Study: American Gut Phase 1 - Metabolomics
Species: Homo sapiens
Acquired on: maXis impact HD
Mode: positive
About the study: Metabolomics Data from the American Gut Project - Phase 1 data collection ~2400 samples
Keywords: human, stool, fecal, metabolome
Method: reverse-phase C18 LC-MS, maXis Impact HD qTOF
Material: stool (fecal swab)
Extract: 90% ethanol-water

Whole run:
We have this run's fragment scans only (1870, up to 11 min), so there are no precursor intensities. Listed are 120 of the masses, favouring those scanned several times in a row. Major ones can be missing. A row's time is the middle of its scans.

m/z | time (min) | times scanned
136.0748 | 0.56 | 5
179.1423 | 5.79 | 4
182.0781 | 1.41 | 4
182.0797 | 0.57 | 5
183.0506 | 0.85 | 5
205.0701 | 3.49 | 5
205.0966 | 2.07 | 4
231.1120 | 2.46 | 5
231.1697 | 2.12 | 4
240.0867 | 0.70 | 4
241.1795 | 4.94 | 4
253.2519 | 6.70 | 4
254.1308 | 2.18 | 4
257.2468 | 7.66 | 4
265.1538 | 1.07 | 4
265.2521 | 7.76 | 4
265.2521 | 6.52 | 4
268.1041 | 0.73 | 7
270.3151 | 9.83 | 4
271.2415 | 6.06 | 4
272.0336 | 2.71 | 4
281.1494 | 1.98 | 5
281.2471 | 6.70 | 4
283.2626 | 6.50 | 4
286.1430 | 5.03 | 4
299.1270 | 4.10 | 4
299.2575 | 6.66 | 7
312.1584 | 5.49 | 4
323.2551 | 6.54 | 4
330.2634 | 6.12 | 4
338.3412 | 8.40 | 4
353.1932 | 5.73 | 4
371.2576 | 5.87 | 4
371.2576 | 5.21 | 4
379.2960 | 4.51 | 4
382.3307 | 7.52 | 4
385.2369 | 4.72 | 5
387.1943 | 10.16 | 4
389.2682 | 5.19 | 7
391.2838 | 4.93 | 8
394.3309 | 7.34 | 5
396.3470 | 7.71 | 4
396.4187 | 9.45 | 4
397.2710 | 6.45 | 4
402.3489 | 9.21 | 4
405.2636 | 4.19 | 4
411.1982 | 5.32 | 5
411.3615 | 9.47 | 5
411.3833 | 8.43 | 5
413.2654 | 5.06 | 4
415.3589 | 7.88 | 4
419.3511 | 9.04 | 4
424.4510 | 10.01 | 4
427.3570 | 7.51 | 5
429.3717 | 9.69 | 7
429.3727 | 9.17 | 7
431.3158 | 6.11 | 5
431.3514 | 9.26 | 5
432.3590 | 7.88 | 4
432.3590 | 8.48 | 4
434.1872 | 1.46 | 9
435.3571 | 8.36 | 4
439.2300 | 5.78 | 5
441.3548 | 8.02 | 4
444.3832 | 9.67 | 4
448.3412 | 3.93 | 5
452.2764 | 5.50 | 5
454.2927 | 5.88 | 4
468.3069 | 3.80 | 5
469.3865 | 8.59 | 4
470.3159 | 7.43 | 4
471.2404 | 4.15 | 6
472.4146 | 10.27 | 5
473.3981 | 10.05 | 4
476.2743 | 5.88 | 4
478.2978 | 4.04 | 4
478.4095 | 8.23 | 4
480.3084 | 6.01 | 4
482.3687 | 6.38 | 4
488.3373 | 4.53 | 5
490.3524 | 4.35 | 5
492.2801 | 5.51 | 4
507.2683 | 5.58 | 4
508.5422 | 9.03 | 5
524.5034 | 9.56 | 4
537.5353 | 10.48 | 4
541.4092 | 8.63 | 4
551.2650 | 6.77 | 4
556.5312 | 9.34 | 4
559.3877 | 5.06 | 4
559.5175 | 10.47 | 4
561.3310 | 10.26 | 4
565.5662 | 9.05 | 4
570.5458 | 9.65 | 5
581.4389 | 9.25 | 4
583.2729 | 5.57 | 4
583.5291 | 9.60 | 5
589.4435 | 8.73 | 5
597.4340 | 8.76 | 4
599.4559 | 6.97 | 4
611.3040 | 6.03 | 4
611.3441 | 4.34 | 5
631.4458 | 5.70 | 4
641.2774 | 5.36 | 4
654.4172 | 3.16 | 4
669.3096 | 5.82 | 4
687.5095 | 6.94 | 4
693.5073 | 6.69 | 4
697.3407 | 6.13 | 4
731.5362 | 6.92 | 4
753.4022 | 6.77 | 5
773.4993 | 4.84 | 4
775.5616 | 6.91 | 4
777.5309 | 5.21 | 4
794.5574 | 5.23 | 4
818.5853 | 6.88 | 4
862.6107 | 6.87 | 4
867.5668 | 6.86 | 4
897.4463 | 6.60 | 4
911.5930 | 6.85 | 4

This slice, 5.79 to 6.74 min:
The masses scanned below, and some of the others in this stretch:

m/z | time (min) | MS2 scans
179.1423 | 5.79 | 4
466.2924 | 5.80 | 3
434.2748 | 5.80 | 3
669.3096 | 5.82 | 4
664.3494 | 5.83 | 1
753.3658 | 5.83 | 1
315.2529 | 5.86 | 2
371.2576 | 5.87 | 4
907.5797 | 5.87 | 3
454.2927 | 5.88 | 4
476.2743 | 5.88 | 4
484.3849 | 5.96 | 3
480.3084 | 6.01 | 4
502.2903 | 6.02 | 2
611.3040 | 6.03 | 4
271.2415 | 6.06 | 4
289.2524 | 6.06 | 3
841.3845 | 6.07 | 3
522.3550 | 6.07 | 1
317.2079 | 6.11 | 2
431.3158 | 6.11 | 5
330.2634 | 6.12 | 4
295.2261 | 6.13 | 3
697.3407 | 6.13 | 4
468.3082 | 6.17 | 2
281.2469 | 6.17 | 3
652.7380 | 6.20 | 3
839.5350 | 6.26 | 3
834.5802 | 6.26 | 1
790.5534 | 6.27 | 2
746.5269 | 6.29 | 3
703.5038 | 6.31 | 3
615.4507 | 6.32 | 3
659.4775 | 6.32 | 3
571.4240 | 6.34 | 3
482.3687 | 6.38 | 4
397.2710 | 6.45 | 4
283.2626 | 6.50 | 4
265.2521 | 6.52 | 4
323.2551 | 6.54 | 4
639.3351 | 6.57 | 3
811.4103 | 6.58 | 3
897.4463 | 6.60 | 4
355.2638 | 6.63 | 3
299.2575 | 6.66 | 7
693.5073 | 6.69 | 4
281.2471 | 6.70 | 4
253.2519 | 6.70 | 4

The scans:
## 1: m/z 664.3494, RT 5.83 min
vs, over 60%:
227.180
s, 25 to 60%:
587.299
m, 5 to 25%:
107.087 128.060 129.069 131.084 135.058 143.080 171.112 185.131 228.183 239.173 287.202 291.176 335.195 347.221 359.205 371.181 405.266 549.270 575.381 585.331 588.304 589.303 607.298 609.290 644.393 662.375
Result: Best ion formula, uncertain: C31H54NO14+. Another ion of the same compound would help confirm this.

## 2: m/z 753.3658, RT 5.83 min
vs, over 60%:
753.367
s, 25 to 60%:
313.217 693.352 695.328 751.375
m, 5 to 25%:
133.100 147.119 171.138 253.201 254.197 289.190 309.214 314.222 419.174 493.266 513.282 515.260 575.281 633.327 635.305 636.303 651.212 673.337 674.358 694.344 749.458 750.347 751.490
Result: Best ion formula, uncertain: C36H58NaO15+. This scan alone may not settle the call.

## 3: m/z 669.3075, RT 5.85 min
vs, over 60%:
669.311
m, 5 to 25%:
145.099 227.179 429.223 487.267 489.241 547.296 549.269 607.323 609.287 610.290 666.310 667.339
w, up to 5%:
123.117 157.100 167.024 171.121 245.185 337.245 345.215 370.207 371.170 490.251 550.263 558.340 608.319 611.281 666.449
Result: Best ion formula, uncertain: C31H50NaO14+.
Peaks: 669.311 C31H50NaO14+ precursor; 610.290 C29H47NaO12+•; 558.340 C29H50O10+•; 549.269 C29H41O10+; 547.296 C23H47O14+; 490.251 C25H39NaO8+•; 489.241 C25H38NaO8+; 487.267 C28H39O7+; 429.223 C23H34NaO6+; 371.170 C18H27O8+; 370.207 C21H31NaO4+•; 245.185 C15H26NaO+; 227.179 C17H23+; 157.100 C12H13+; 145.099 C11H13+; 123.117 C9H15+

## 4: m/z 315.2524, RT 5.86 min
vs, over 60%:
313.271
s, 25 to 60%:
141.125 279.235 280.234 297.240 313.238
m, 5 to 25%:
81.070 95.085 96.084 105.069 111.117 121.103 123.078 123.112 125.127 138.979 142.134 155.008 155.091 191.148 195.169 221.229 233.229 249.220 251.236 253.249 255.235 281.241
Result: Ion formula C18H35O4+; adduct and structure open. This scan alone may not settle the call.

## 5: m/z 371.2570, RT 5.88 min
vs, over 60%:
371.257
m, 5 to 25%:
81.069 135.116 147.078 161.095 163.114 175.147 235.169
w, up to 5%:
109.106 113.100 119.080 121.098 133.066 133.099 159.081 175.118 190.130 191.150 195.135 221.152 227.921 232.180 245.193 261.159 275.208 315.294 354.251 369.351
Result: Best ion formula, uncertain: C24H35O3+.

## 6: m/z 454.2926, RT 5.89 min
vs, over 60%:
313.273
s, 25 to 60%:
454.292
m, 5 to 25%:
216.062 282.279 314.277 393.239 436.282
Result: Fragments are those of a lysophosphatidylethanolamine. Mass fits LPE 16:0, C21H44NO7P, as [M+H]+. Branching and the place of the chain on the backbone are not determined.
Peaks: 454.292 C21H45NO7P+ precursor; 436.282 C21H43NO6P+; 393.239 C19H38O6P+; 313.273 C19H37O3+; 282.279 C18H36NO+; 216.062 C5H15NO6P+

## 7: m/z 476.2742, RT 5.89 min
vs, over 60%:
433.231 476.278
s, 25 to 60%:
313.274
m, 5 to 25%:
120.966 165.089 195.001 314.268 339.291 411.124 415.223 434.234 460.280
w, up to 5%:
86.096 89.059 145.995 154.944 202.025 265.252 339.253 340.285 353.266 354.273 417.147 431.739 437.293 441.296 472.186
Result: Elutes with scan 6, and together they fit one molecule, C21H44NO7P, as [M+H]+ there and [M+Na]+ here. C21H44NO7P, [M+Na]+: LPE 16:0 or an isomer (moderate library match). The spectrum gives chain length, not branching or attachment site. Class: lysophosphatidylethanolamine.
Peaks: 433.231 C19H39NaO7P+; 313.274 C19H37O3+; 195.001 C3H9NaO6P+

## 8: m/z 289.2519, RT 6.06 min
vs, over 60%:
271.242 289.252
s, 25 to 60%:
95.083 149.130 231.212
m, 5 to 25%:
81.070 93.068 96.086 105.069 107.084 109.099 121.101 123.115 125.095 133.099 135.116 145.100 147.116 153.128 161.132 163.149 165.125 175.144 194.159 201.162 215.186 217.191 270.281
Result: Ion formula C20H33O+; adduct and structure open.
Peaks: 289.252 C20H33O+ precursor; 271.242 C20H31+; 201.162 C15H21+; 161.132 C12H17+; 147.116 C11H15+; 145.100 C11H13+; 135.116 C10H15+; 125.095 C8H13O+; 123.115 C9H15+; 121.101 C9H13+; 107.084 C8H11+; 105.069 C8H9+; 81.070 C6H9+

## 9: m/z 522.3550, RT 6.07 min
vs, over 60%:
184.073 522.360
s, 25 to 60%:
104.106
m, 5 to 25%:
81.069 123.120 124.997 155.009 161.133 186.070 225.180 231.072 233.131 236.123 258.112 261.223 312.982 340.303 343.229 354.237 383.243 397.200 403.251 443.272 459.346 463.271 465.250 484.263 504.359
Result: Fragments are those of a lysophosphatidylcholine. Mass fits LPC 18:1, C26H52NO7P, as [M+H]+. The chain is known only by its carbons and double bonds.
Peaks: 354.237 C16H37NO5P+; 233.131 C18H17+; 184.073 C5H15NO4P+; 155.009 C3H8O5P+; 104.106 C5H14NO+; 81.069 C6H9+

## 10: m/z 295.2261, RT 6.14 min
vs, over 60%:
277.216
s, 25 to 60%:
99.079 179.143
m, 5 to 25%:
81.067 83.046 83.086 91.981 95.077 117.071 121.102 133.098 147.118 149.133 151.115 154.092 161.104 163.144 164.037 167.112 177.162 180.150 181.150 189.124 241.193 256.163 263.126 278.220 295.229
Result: Ion formula C18H31O3+; adduct and structure open.
Peaks: 277.216 C18H29O2+; 241.193 C18H25+; 179.143 C12H19O+; 177.162 C13H21+; 99.079 C6H11O+; 83.086 C6H11+

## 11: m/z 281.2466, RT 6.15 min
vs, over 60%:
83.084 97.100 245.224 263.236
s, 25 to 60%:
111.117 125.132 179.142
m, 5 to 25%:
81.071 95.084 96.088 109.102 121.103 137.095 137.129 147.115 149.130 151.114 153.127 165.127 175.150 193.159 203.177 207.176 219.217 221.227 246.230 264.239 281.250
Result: Ion formula C18H33O2+; adduct and structure open. Likely class: Fatty Acyls.
Peaks: 263.236 C18H31O+; 245.224 C18H29+; 203.177 C15H23+; 193.159 C13H21O+; 179.142 C12H19O+; 165.127 C11H17O+; 153.127 C10H17O+; 149.130 C11H17+; 147.115 C11H15+; 137.095 C9H13O+; 125.132 C9H17+; 111.117 C8H15+; 97.100 C7H13+; 95.084 C7H11+; 83.084 C6H11+; 81.071 C6H9+

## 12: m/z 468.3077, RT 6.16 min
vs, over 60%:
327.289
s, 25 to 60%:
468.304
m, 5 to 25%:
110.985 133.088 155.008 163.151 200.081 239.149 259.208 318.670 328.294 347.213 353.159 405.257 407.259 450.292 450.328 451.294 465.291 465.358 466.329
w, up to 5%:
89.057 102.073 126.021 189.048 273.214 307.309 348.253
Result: Fragments are those of a lysophosphatidylethanolamine. Mass fits LPE 17:0, C22H46NO7P, as [M+H]+. Branching and the place of the chain on the backbone are not determined.
Peaks: 468.304 C22H47NO7P+ precursor; 450.292 C22H45NO6P+; 348.253 C21H34NO3+; 327.289 C20H39O3+

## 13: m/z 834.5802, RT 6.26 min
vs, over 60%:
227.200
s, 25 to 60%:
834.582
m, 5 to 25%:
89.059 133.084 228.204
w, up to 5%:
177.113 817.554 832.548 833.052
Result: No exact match. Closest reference: *OCC(COP(=O)(O)OCC(CO)O*)O* with * = 3 chains, 42:2 in total ([M+NH4]+ 890.6481), shifted by -56.0626 (-C4H8). Ion C44H85NO11P+, neutral C44H81O11P. The link is tentative.
Peaks: 834.582 C44H85NO11P+ precursor; 227.200 C14H27O2+

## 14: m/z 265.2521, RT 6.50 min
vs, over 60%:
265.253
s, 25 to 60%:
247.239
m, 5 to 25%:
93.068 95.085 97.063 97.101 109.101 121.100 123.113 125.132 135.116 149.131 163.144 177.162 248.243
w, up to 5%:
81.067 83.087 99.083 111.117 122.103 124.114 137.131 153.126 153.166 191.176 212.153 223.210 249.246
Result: Ion formula C18H33O+; adduct and structure open. Likely class: Fatty Acyls.
Peaks: 265.253 C18H33O+ precursor; 247.239 C18H31+; 177.162 C13H21+; 153.126 C10H17O+; 149.131 C11H17+; 137.131 C10H17+; 135.116 C10H15+; 125.132 C9H17+; 121.100 C9H13+; 111.117 C8H15+; 109.101 C8H13+; 97.101 C7H13+; 97.063 C6H9O+; 95.085 C7H11+

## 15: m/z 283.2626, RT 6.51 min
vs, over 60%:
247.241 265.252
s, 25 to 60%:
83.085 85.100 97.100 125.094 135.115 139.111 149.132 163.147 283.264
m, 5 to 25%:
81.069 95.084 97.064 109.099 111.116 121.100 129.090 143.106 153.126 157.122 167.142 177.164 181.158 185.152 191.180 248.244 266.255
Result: Ion formula C18H35O2+; adduct and structure open.
Peaks: 283.264 C18H35O2+ precursor; 265.252 C18H33O+; 247.241 C18H31+; 185.152 C11H21O2+; 181.158 C12H21O+; 167.142 C11H19O+; 157.122 C9H17O2+; 153.126 C10H17O+; 149.132 C11H17+; 143.106 C8H15O2+; 139.111 C9H15O+; 135.115 C10H15+; 129.090 C7H13O2+; 125.094 C8H13O+; 121.100 C9H13+; 111.116 C8H15+; 109.099 C8H13+; 97.100 C7H13+; 97.064 C6H9O+; 95.084 C7H11+; 85.100 C6H13+; 83.085 C6H11+; 81.069 C6H9+

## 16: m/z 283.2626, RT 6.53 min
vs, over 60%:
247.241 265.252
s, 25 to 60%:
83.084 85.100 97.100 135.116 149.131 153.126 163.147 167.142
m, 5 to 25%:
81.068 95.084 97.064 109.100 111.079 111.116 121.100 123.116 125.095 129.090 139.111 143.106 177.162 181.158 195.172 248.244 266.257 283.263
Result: Ion formula C18H35O2+; adduct and structure open.
Peaks: 283.263 C18H35O2+ precursor; 265.252 C18H33O+; 247.241 C18H31+; 181.158 C12H21O+; 167.142 C11H19O+; 153.126 C10H17O+; 149.131 C11H17+; 143.106 C8H15O2+; 139.111 C9H15O+; 135.116 C10H15+; 129.090 C7H13O2+; 125.095 C8H13O+; 123.116 C9H15+; 121.100 C9H13+; 111.116 C8H15+; 111.079 C7H11O+; 109.100 C8H13+; 97.100 C7H13+; 97.064 C6H9O+; 95.084 C7H11+; 85.100 C6H13+; 83.084 C6H11+; 81.068 C6H9+

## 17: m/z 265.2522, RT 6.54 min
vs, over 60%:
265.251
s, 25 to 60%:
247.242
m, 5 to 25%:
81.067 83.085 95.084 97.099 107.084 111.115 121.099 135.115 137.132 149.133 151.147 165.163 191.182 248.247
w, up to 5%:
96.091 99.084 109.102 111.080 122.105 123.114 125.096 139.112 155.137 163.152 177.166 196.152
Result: Ion formula C18H33O+; adduct and structure open.
Peaks: 265.251 C18H33O+ precursor; 247.242 C18H31+; 165.163 C12H21+; 151.147 C11H19+; 137.132 C10H17+; 125.096 C8H13O+; 111.115 C8H15+; 111.080 C7H11O+; 107.084 C8H11+; 95.084 C7H11+; 83.085 C6H11+

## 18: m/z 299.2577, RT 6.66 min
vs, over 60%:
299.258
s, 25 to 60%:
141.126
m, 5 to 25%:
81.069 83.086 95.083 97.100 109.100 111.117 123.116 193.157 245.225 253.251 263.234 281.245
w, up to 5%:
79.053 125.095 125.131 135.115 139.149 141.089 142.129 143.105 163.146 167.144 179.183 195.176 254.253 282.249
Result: Ion formula C18H35O3+; adduct and structure open.
Peaks: 299.258 C18H35O3+ precursor; 281.245 C18H33O2+; 263.234 C18H31O+; 253.251 C17H33O+; 245.225 C18H29+; 143.105 C8H15O2+; 141.126 C9H17O+; 141.089 C8H13O2+; 135.115 C10H15+; 125.131 C9H17+; 125.095 C8H13O+; 123.116 C9H15+; 111.117 C8H15+; 109.100 C8H13+; 97.100 C7H13+; 83.086 C6H11+; 81.069 C6H9+; 79.053 C6H7+

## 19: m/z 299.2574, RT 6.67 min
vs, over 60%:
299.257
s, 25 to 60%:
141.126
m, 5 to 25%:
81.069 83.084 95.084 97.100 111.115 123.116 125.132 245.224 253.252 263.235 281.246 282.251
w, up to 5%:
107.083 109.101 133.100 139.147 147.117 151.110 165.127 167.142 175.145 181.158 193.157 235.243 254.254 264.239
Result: Ion formula C18H35O3+; adduct and structure open. Likely class: Fatty Acyls.
Peaks: 299.257 C18H35O3+ precursor; 281.246 C18H33O2+; 263.235 C18H31O+; 253.252 C17H33O+; 245.224 C18H29+; 181.158 C12H21O+; 167.142 C11H19O+; 151.110 C10H15O+; 141.126 C9H17O+; 139.147 C10H19+; 133.100 C10H13+; 125.132 C9H17+; 123.116 C9H15+; 111.115 C8H15+; 109.101 C8H13+; 97.100 C7H13+; 95.084 C7H11+; 83.084 C6H11+; 81.069 C6H9+

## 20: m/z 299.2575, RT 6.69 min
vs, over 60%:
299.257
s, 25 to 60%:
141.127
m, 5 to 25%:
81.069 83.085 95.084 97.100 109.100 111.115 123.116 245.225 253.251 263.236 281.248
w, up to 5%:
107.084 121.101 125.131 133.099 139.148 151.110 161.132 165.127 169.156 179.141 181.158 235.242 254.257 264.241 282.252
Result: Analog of FA 18:2; mass difference +18.0106, +H2O. Ion formula C18H35O3+. The link is tentative.
Peaks: 299.257 C18H35O3+ precursor; 281.248 C18H33O2+; 263.236 C18H31O+; 245.225 C18H29+; 181.158 C12H21O+; 161.132 C12H17+; 151.110 C10H15O+; 141.127 C9H17O+; 139.148 C10H19+; 125.131 C9H17+; 123.116 C9H15+; 121.101 C9H13+; 111.115 C8H15+; 109.100 C8H13+; 107.084 C8H11+; 97.100 C7H13+; 95.084 C7H11+; 83.085 C6H11+; 81.069 C6H9+

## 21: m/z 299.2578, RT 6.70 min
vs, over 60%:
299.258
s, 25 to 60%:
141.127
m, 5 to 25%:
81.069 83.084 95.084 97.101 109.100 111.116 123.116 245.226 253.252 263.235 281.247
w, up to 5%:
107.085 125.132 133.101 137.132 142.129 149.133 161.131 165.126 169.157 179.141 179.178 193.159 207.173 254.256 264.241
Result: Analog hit: FA 18:2 | [M+H]+ | delta +18.0106 | +H2O. Ion formula C18H35O3+. The link is tentative.
Peaks: 299.258 C18H35O3+ precursor; 281.247 C18H33O2+; 263.235 C18H31O+; 245.226 C18H29+; 179.178 C13H23+; 169.157 C11H21O+; 161.131 C12H17+; 149.133 C11H17+; 141.127 C9H17O+; 137.132 C10H17+; 133.101 C10H13+; 125.132 C9H17+; 123.116 C9H15+; 111.116 C8H15+; 109.100 C8H13+; 107.085 C8H11+; 97.101 C7H13+; 95.084 C7H11+; 83.084 C6H11+; 81.069 C6H9+

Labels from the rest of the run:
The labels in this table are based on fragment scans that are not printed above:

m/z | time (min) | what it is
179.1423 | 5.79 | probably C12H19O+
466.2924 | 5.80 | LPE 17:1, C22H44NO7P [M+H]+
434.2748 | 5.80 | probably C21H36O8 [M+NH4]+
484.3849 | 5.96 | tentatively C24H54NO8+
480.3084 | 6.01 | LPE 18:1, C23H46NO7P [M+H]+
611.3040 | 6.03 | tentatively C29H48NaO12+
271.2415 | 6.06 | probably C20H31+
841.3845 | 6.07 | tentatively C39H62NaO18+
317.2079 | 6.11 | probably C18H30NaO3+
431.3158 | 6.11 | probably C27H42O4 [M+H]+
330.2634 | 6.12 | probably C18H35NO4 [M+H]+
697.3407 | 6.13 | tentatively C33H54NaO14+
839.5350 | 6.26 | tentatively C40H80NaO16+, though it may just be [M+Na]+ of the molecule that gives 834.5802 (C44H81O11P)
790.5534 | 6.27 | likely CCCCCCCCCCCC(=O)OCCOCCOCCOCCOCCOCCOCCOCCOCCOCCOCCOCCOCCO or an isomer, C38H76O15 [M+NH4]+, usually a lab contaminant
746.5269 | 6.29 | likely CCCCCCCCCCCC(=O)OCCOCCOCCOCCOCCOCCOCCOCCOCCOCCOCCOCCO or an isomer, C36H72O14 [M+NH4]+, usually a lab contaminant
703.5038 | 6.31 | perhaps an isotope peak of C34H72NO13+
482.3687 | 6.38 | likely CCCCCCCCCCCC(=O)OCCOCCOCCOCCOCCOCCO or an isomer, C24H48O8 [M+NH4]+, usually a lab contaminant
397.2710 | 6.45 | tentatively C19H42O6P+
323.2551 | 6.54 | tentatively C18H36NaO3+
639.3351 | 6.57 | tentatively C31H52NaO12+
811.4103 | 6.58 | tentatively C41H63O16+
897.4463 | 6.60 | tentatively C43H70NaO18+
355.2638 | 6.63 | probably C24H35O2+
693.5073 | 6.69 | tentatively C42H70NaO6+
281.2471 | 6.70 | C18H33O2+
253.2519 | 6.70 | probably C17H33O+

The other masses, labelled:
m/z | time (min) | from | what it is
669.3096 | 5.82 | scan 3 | tentatively C31H50NaO14+
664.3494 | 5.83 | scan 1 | tentatively C31H54NO14+
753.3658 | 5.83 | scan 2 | tentatively C36H58NaO15+
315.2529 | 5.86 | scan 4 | probably C18H35O4+
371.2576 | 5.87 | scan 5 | tentatively C24H35O3+
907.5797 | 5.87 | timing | probably [2M+H]+ of the molecule that gives 454.2927 (LPE 16:0)
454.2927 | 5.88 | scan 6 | LPE 16:0, C21H44NO7P [M+H]+
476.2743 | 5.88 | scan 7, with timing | probably [M+Na]+ of the molecule that gives 454.2927 (LPE 16:0)
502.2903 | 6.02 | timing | probably [M+Na]+ of the molecule that gives 480.3084 (LPE 18:1)
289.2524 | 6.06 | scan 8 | C20H33O+
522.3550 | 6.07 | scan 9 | LPC 18:1, C26H52NO7P [M+H]+
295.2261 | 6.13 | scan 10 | C18H31O3+
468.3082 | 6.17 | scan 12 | LPE 17:0, C22H46NO7P [M+H]+
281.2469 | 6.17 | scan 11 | C18H33O2+
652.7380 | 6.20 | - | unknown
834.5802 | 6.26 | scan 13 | probably C44H81O11P [M+NH4]+
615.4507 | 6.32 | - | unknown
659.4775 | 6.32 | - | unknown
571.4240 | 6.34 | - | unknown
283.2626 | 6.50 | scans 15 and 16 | C18H35O2+
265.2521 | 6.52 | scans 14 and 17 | C18H33O+
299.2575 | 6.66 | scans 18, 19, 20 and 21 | C18H35O3+

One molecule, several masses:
- At 5.88 min, 3 masses probably come from one molecule, LPE 16:0 (C21H44NO7P): 454.2927 [M+H]+, 476.2743 [M+Na]+ and 907.5797 [2M+H]+.
- At 6.01 min, 2 masses probably come from one molecule, LPE 18:1 (C23H46NO7P): 480.3084 [M+H]+ and 502.2903 [M+Na]+.